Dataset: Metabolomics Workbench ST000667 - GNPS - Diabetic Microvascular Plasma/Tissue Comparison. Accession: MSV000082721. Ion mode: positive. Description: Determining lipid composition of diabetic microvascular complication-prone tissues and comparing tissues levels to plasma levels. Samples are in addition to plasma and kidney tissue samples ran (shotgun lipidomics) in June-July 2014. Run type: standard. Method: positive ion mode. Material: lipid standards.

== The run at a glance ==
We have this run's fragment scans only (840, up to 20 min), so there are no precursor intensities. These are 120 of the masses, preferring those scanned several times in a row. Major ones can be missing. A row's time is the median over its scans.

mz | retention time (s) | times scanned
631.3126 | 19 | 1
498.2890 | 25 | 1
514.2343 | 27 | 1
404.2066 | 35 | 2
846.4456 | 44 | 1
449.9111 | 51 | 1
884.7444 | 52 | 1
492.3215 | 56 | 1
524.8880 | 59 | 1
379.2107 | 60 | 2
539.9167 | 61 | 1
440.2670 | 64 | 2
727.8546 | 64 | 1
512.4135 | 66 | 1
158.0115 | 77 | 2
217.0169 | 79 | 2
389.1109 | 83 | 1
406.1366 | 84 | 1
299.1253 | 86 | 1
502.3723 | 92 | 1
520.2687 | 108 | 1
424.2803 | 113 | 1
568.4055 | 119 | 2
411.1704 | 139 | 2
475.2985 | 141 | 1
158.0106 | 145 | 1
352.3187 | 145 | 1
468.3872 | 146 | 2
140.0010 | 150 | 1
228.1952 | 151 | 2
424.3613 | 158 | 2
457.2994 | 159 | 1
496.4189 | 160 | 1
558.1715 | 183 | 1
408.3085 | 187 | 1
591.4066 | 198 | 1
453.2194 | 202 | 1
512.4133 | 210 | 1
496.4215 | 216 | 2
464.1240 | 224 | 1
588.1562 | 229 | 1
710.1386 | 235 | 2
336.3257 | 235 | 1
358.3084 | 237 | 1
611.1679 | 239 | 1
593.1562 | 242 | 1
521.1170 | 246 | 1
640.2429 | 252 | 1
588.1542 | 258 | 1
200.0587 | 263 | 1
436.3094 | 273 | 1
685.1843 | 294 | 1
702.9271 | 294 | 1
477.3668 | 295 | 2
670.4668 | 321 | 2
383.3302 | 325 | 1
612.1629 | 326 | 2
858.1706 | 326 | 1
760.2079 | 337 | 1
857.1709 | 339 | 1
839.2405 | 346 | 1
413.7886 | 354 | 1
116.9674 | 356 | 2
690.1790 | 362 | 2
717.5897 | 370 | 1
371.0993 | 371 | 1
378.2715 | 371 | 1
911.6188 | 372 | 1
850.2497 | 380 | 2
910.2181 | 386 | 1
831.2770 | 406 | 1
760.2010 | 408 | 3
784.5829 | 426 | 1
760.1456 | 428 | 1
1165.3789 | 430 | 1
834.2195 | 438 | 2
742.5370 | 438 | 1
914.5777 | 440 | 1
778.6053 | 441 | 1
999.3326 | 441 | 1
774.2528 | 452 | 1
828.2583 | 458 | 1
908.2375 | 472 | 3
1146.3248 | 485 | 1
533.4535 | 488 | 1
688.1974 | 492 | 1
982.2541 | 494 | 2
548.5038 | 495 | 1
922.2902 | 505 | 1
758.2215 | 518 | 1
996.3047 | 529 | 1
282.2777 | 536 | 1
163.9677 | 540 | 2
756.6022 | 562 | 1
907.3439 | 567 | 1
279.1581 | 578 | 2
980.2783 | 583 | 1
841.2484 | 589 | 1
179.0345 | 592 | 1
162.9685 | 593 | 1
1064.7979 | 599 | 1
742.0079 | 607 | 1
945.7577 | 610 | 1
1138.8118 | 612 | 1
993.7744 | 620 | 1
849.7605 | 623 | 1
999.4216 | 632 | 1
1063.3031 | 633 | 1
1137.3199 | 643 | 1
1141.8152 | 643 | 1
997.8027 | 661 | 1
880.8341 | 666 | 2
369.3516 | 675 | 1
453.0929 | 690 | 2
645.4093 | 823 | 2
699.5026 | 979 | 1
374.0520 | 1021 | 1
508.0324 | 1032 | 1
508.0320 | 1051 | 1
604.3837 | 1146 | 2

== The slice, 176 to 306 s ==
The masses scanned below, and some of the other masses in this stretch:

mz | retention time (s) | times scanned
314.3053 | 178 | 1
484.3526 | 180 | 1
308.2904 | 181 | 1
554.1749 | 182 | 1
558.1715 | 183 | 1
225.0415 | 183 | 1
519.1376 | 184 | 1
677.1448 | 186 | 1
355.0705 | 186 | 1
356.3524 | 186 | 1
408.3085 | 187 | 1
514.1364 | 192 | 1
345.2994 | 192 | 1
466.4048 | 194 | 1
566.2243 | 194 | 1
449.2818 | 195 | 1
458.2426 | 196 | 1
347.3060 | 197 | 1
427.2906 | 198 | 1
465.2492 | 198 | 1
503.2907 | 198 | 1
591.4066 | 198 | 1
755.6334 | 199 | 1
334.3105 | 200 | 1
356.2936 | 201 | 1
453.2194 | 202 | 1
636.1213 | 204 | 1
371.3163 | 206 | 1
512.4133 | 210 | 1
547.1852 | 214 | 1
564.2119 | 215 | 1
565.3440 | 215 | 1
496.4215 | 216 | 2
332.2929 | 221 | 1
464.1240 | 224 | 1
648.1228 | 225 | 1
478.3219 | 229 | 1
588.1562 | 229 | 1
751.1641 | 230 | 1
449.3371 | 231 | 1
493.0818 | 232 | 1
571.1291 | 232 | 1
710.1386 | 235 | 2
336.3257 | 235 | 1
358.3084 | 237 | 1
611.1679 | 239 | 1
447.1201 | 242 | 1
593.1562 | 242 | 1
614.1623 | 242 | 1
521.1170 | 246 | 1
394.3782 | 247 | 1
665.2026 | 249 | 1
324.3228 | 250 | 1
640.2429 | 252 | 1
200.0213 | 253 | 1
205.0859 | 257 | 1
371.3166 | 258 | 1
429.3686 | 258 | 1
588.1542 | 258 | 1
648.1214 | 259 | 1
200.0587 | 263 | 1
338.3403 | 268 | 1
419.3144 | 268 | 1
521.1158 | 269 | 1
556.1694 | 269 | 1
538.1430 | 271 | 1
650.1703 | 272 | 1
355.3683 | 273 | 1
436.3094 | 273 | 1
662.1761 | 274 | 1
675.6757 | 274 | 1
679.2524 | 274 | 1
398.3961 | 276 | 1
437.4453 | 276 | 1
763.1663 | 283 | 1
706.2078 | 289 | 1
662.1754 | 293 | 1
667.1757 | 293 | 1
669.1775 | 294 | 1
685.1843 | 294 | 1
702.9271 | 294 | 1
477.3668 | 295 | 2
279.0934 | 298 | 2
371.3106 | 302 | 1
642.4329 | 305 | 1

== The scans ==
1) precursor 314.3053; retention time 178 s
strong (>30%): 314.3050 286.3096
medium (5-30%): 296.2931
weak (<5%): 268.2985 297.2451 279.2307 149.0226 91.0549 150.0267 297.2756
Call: Formula candidates: C19H40NO2+ 0.94. Top candidate: [M+H]+ of C19H39NO2. Under C19H40NO2+: assigned product ions: 296.2931 C19H38NO+, 286.3096 C18H40NO+, 268.2985 C18H38N+, 91.0549 C7H7+. Neutral losses: CO to 286.3096.

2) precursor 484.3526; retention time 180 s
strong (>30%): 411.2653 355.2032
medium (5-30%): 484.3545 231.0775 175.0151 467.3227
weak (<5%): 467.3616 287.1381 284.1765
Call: Formula candidates: C29H46N3O3+ 0.78; C25H52NNaO4P+ 0.21. Under C29H46N3O3+: assigned ions: 411.2653 C25H35N2O3+, 355.2032 C21H27N2O3+, 231.0775 C12H11N2O3+.

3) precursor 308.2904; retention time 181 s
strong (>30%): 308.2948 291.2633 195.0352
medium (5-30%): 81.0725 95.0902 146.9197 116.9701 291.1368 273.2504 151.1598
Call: Neutral losses: NH3 to 291.2633.

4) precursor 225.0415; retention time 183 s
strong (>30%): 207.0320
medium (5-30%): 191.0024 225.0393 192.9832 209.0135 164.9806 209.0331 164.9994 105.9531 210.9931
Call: Likely siloxane background ion. Estimated probability 0.95.

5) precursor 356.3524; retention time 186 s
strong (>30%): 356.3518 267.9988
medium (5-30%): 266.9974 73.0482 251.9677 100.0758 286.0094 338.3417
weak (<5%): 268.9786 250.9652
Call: Tentative composition C22H46NO2+.

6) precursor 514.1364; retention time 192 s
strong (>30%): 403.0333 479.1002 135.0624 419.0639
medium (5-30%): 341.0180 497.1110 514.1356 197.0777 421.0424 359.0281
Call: Neutral losses: NH3 to 497.1110, H2O + NH3 to 479.1002.

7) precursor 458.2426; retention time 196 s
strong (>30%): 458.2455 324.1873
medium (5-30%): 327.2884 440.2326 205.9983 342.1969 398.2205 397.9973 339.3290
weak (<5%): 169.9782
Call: Neutral losses: H2O to 440.2326, C2H4O2 to 398.2205.

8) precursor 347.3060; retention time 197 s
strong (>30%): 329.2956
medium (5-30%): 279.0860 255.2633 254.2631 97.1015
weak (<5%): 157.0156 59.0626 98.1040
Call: Formula candidates: C22H39N2O+ 0.75; C20H44O2P+ 0.11. Top candidate: [M+H]+ of C22H38N2O. Under C22H39N2O+: assigned product ions: 329.2956 C22H37N2+, 97.1015 C7H13+. Neutral losses: H2O to 329.2956.

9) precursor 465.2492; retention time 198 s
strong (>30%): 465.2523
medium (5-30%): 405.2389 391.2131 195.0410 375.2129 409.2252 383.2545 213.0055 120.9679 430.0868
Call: Formula candidates: C26H33N4O4+ 0.10.

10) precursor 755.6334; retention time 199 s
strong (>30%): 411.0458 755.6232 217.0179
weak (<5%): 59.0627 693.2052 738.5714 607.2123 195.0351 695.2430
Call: Formula candidates: C43H89NaO6P+ 0.09.

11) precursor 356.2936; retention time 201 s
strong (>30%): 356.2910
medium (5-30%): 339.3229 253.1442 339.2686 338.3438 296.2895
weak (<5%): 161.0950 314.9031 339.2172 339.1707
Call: Ion formula C22H39NNaO+; adduct and structure open. This ion alone may not settle the call.

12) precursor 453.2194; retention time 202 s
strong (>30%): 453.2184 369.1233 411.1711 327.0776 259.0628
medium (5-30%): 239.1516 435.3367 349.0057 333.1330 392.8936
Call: C27H34O4P+; most likely C27H33O4P as [M+H]+. No structure assigned. Estimated probability 0.78.
Peak formulas, by exact mass: 453.2184 = C27H34O4P+ precursor; 411.1711 = C24H28O4P+ loss of C3H6; 369.1233 = C21H22O4P+ loss of C6H12; 327.0776 = C18H16O4P+

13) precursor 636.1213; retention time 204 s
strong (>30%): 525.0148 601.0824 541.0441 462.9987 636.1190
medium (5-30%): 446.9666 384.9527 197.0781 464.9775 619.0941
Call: Neutral losses: NH3 to 619.0941, H2O + NH3 to 601.0824.

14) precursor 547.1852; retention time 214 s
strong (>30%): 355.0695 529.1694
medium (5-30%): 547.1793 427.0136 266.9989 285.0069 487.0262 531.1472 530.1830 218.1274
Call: Likely siloxane background ion. Estimated probability 0.95.

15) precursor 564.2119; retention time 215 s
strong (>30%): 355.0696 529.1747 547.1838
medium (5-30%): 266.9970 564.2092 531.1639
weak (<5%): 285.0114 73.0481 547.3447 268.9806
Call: Likely siloxane background ion. Estimated probability 0.95.

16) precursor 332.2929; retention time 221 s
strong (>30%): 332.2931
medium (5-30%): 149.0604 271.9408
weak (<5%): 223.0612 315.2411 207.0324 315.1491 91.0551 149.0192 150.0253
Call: Tentative composition C20H39NNaO+. This ion alone may not settle the call.

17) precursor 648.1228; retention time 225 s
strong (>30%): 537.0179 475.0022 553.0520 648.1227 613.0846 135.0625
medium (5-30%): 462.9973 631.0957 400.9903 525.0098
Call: Neutral losses: NH3 to 631.0957, H2O + NH3 to 613.0846.

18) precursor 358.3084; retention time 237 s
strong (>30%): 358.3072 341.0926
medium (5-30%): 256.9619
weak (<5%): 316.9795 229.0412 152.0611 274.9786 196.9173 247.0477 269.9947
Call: Ion formula C22H41NNaO+; adduct and structure open. This ion alone may not settle the call.

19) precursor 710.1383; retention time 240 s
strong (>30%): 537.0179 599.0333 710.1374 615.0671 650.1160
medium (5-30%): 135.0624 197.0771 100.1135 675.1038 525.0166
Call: Neutral losses: H2O + NH3 to 675.1038, C2H4O2 to 650.1160. Fragments with one fitting formula: 100.1135 C6H14N+.

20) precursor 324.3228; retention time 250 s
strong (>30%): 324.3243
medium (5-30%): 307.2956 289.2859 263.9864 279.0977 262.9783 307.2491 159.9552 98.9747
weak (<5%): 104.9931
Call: Tentative composition C21H42NO+. This scan alone may not settle the call.

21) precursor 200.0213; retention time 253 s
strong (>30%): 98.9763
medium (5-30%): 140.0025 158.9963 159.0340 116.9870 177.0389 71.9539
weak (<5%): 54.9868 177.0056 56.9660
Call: Probably not a sample metabolite as such: calcium adduct ion, CaC6H10NO4+. Estimated probability 0.80.

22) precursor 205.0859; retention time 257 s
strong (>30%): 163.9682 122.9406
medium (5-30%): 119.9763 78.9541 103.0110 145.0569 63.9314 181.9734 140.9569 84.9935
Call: Likely inorganic or metal-containing ion. Estimated probability 0.80.

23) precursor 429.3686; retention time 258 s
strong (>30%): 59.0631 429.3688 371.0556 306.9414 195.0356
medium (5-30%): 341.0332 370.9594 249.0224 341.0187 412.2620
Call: Tentative composition C24H49N2O4+. This ion alone may not settle the call.

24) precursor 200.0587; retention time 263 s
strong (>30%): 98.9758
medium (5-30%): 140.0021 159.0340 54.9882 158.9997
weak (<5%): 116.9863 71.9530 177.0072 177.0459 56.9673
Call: Probably not a sample metabolite as such: calcium adduct ion, CaC7H14NO3+. Estimated probability 0.58.

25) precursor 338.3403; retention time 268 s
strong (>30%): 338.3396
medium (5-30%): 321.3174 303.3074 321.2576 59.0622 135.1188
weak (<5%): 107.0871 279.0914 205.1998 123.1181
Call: Ion formula C22H44NO+; adduct and structure open.

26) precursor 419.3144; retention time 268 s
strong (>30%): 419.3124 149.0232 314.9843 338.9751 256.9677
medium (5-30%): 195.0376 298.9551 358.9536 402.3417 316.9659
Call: Ion formula C26H43O4+; adduct and structure open.

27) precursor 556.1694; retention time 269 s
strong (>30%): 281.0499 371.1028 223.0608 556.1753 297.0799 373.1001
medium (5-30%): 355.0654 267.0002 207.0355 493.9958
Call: Likely siloxane background ion. This scan alone may not settle the call. Estimated probability 0.93.

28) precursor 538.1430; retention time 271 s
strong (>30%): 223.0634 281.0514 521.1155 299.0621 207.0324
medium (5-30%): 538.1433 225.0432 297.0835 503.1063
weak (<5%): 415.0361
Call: Neutral losses: NH3 to 521.1155, H2O + NH3 to 503.1063.

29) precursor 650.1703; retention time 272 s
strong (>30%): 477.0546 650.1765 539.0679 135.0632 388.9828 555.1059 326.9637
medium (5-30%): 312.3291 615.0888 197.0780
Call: Formula candidates: C24H32N3O18+ 0.10.

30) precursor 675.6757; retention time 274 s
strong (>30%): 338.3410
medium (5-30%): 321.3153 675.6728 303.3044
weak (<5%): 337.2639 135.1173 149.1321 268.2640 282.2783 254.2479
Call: Ion formula C44H87N2O2+; adduct and structure open. Estimated probability 0.98. Class: Fatty Acyls.
Peak formulas, by exact mass: 675.6728 = C44H87N2O2+ precursor; 338.3410 = C22H44NO+; 321.3153 = C22H41O+; 303.3044 = C22H39+

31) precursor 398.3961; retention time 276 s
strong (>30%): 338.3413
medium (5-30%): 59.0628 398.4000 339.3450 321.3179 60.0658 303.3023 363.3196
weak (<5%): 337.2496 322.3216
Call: Formula candidates: C25H52NO2+ 0.33.

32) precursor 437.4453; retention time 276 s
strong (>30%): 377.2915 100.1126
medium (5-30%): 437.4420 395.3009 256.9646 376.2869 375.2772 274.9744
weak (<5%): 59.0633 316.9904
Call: Tentative composition C28H57N2O+. This scan alone may not settle the call.

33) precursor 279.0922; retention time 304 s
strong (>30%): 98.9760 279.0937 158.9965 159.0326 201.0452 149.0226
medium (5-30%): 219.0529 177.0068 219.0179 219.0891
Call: Likely metal adduct ion. Estimated probability 0.56.

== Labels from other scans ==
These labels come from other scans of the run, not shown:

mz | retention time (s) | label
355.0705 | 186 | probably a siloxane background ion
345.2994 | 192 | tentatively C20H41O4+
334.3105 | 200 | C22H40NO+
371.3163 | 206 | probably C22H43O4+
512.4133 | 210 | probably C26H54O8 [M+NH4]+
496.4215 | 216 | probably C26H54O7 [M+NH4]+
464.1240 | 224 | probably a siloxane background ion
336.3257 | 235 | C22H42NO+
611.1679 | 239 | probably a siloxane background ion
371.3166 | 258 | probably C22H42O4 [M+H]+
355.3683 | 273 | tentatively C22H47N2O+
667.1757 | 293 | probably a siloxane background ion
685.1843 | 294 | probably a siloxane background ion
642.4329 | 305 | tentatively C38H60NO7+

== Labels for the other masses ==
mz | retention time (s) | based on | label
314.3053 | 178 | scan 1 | unknown
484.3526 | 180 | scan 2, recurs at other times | unknown (perhaps background, or a peak's tail)
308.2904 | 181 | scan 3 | unknown
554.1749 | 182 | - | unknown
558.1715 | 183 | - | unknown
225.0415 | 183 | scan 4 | probably a siloxane background ion
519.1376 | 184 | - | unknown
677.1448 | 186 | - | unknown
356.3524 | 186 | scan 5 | tentatively C22H46NO2+
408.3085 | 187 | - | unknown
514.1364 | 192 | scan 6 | unknown
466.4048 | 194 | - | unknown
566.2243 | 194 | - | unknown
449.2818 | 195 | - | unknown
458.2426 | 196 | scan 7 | unknown
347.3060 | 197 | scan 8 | unknown
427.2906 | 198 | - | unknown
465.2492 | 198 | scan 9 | unknown
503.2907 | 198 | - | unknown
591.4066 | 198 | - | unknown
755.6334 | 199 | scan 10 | unknown
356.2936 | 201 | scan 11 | probably C22H39NNaO+
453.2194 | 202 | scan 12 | probably C27H33O4P [M+H]+
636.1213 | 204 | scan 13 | unknown
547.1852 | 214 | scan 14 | probably a siloxane background ion
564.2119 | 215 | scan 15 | probably a siloxane background ion
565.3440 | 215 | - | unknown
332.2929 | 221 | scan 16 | tentatively C20H39NNaO+
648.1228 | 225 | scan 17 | unknown
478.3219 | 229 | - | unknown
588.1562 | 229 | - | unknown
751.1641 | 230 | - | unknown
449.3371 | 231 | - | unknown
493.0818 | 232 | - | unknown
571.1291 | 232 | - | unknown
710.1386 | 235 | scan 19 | unknown
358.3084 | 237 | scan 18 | probably C22H41NNaO+
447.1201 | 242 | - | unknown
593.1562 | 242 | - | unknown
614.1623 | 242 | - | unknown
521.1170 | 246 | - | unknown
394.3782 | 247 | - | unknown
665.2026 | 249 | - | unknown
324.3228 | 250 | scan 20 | tentatively C21H42NO+
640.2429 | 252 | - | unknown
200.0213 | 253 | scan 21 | probably a calcium adduct ion
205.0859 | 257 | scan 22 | probably an inorganic or metal-containing ion
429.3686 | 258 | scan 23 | tentatively C24H49N2O4+
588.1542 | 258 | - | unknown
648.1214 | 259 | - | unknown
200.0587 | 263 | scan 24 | probably a calcium adduct ion
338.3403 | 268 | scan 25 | probably C22H44NO+
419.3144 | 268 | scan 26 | probably C26H43O4+
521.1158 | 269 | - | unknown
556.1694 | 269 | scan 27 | probably a siloxane background ion
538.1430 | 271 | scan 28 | unknown
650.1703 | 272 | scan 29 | unknown
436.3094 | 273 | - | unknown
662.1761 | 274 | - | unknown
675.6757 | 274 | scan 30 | C44H87N2O2+
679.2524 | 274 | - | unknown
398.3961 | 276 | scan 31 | unknown
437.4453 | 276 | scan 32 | tentatively C28H57N2O+
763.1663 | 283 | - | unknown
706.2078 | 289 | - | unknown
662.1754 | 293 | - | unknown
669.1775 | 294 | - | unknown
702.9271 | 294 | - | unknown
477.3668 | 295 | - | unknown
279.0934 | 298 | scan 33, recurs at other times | probably a metal adduct ion (perhaps background, or a peak's tail)
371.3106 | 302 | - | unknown